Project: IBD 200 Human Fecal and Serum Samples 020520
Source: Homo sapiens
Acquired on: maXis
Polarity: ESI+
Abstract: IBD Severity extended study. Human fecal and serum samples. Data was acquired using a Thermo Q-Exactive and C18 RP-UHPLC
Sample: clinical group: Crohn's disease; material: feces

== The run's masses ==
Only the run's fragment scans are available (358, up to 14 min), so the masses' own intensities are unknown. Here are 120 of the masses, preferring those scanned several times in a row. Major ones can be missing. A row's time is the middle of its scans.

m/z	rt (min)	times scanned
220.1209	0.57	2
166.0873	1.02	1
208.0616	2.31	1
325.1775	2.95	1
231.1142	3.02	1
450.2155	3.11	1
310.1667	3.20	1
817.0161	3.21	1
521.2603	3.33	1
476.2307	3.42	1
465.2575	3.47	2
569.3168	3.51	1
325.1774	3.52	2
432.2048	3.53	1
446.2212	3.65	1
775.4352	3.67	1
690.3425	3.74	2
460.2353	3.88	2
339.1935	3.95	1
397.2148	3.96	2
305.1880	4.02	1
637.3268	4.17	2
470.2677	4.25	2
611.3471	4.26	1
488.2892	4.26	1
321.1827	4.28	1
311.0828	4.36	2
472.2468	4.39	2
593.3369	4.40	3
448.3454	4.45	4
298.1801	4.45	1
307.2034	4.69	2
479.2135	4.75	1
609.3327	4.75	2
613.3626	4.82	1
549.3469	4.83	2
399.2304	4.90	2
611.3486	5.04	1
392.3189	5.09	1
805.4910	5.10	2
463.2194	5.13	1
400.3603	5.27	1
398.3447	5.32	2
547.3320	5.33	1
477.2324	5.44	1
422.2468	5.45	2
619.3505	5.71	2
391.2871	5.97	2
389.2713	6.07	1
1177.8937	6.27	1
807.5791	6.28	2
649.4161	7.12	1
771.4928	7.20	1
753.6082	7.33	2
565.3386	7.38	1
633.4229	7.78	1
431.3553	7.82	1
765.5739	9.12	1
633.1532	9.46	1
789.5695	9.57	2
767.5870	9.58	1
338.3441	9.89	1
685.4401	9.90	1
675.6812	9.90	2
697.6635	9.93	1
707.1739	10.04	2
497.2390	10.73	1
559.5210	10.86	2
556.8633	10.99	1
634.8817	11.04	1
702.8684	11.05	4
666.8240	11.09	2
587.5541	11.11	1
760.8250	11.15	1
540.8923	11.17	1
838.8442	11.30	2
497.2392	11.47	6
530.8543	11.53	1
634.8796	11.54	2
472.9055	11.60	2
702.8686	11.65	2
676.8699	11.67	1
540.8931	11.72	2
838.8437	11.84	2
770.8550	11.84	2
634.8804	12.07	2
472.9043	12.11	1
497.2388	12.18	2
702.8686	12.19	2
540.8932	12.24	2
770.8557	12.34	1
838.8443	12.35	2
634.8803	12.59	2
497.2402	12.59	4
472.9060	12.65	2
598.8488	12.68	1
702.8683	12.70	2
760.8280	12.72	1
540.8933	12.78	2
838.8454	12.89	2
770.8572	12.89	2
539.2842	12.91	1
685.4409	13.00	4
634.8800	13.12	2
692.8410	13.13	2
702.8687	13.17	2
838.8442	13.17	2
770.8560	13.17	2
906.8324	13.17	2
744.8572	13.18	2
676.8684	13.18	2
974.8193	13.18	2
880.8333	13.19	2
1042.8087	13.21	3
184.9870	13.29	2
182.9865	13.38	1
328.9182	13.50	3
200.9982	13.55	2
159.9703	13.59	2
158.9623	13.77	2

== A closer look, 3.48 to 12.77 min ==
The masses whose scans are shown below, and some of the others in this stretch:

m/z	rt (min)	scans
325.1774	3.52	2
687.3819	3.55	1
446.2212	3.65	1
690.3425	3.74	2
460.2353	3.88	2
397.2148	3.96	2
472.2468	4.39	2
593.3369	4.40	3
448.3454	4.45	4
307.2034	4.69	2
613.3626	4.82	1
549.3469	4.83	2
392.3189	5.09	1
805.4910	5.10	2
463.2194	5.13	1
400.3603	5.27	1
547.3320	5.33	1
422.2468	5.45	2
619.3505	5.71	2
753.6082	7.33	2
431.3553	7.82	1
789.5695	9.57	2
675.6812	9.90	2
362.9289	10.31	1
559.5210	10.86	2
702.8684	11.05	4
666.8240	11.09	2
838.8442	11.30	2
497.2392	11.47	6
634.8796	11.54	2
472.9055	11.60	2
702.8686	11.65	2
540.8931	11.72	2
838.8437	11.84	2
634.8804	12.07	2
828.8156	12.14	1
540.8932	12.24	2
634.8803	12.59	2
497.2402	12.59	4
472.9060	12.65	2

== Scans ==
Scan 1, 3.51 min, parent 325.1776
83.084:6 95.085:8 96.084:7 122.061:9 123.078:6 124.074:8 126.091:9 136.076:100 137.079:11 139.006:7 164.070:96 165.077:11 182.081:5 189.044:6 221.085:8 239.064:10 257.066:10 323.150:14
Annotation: Tentative composition C16H25N2O5+. The call may need more than this one scan. Confidence 0.56.

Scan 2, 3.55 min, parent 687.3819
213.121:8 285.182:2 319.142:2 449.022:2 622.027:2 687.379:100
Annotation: Tentative composition C29H60NaO16+. This ion alone may not settle the call.

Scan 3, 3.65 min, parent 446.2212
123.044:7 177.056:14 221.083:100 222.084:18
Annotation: Peaks explained: 221.083 C12H13O4+, 177.056 C10H9O3+, 123.044 C7H7O2+. Tentative composition C24H32NO7+. Confidence 0.73.

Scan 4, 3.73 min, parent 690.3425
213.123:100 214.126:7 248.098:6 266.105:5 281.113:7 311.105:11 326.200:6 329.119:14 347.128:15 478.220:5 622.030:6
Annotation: Tentative composition C30H49N7NaO10+. This ion alone may not settle the call. Confidence 0.61.

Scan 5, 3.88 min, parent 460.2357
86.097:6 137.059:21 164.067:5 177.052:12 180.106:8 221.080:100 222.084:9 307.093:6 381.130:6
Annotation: Assigned ions: 221.080 C12H13O4+, 137.059 C8H9O2+, 86.097 C5H12N+. Tentative composition C25H34NO7+. Confidence 0.66.
Possible structures for C25H34NO7 [M]+ (probability):
  COc1cc(CC(CO)Oc2ccc(C=CC(=O)OCC[N+](C)(C)C)cc2OC)ccc1O (in silico) 0.11
  other 0.89

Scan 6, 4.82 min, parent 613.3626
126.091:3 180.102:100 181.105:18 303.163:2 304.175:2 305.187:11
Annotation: Tentative composition C33H49N4O7+. A better scan would help confirm this. Confidence 0.66.

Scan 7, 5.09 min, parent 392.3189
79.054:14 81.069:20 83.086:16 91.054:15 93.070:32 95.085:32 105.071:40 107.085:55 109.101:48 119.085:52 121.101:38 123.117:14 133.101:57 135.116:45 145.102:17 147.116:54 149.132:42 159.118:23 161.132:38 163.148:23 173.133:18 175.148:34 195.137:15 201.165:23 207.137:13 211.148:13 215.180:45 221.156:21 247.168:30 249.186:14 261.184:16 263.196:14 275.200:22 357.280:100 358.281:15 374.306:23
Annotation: Mass differences fit H2O to 374.306, H2O + NH3 to 357.280. Tentative composition C24H42NO3+. Confidence 0.88. Likely class: Steroids and steroid derivatives. A better scan would help confirm this.
Possible structures for C24H41NO3 [M+H]+ (probability):
  CC(CCC(=O)O)C1CCC2C3C(O)CC4CC(N)CCC4(C)C3CCC12C 0.10
  CC(CCC(=O)O)C1CCC2C3CCC4CC(N)CCC4(C)C3CC(O)C12C 0.06
  other 0.84

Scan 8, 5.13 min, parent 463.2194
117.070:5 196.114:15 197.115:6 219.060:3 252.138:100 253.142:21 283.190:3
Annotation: [M+H]+ of C28H31ClN2O2, probably desmethyl loperamide, CNC(=O)C(CCN1CCC(O)(c2ccc(Cl)cc2)CC1)(c1ccccc1)c1ccccc1. A better scan would help confirm this. Confidence 0.77.
Possible structures for C28H31ClN2O2 [M+H]+ (probability):
  desmethyl loperamide, CNC(=O)C(CCN1CCC(O)(c2ccc(Cl)cc2)CC1)(c1ccccc1)c1ccccc1 0.77
  other 0.23

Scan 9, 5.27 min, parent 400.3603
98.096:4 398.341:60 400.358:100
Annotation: Tentative composition C27H46NO+. A better scan would help confirm this.

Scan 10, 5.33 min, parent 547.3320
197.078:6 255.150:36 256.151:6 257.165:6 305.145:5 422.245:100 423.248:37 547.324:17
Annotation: Fragments: 257.165 C16H21N2O+, 255.150 C16H19N2O+. Likely formula C32H42N4O4 ([M+H]+, ion C32H43N4O4+). Confidence 0.80.

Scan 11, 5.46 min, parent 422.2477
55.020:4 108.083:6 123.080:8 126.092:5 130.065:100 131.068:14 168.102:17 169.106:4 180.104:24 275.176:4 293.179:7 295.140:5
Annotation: Assigned product ions: 180.104 C10H14NO2+, 168.102 C9H14NO2+, 130.065 C9H8N+. Likely formula C25H31N3O3 ([M+H]+, ion C25H32N3O3+). Confidence 0.89.

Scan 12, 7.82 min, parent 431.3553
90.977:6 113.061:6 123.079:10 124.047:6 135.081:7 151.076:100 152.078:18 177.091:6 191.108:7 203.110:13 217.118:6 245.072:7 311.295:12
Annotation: Assigned product ions: 311.295 C20H39O2+, 151.076 C9H11O2+. Likely formula C28H46O3 ([M+H]+, ion C28H47O3+). Confidence 0.80. Likely class: Prenol lipids.
Possible structures for C28H46O3 [M+H]+ (probability):
  Cc1c(O)cc2c(c1C)OC(C)(C(=O)CCC(C)CCCC(C)CCCC(C)C)CC2 (in silico) 0.08
  Cc1c(O)cc2c(c1C)OC(C)(CCCC(C)CCCC(C)CCCC(C)C)CC2=O 0.04
  other 0.88

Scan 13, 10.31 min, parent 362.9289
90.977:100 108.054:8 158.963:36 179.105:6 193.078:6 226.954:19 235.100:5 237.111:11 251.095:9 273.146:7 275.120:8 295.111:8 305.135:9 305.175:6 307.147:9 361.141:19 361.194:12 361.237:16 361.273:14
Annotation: Reads as salt cluster ion. A better scan would help confirm this. Confidence 0.72.

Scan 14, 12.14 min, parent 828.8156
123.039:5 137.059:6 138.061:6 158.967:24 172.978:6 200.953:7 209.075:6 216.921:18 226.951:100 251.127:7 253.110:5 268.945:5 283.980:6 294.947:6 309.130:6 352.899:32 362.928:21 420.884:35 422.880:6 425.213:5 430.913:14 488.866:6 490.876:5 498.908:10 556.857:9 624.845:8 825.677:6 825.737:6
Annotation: Probably not a sample metabolite as such: salt cluster ion, C11H11O22ClNa13+. Confidence 0.58.

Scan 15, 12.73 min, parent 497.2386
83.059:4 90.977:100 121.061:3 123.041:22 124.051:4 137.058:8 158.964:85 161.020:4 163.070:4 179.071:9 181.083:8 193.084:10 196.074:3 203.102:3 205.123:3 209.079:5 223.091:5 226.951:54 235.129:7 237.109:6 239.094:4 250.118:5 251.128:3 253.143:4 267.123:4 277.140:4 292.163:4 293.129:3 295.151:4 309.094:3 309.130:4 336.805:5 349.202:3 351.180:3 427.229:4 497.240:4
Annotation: Probably not a sample metabolite as such: magnesium adduct ion, MgC18H39N3O11+. Confidence 0.54.

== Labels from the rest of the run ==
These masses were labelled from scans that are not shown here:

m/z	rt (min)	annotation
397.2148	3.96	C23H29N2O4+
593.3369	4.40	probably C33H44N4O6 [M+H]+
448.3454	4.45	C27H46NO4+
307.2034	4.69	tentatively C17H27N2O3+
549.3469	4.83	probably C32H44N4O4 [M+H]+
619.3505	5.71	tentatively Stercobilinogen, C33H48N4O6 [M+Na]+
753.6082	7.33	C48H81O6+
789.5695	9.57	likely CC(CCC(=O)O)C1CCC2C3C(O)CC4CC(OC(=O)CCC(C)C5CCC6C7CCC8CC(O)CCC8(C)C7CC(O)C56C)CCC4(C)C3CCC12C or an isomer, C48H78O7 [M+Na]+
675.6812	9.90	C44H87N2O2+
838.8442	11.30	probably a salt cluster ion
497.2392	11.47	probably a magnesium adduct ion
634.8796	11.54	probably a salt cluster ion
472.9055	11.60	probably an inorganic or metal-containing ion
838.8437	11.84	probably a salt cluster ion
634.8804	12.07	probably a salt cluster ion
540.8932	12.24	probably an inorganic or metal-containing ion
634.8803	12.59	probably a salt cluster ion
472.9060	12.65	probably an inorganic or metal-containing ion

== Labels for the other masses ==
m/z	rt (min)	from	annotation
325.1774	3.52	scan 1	tentatively C16H25N2O5+
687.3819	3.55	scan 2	tentatively C29H60NaO16+
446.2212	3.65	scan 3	tentatively C24H32NO7+
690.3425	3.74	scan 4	tentatively C30H49N7NaO10+
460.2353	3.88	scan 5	tentatively C25H34NO7+
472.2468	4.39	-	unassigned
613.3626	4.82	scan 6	tentatively C33H49N4O7+
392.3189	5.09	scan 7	tentatively C24H42NO3+
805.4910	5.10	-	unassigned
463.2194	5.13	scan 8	likely desmethyl loperamide, C28H31ClN2O2 [M+H]+
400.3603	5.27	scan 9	tentatively C27H46NO+
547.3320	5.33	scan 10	probably C32H42N4O4 [M+H]+
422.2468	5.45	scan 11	probably C25H31N3O3 [M+H]+
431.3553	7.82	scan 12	probably C28H46O3 [M+H]+
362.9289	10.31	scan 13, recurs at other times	probably a salt cluster ion (perhaps background, or a peak's tail)
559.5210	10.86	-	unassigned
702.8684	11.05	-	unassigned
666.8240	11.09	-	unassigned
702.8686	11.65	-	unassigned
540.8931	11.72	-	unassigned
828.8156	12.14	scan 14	probably a salt cluster ion
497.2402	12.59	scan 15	probably a magnesium adduct ion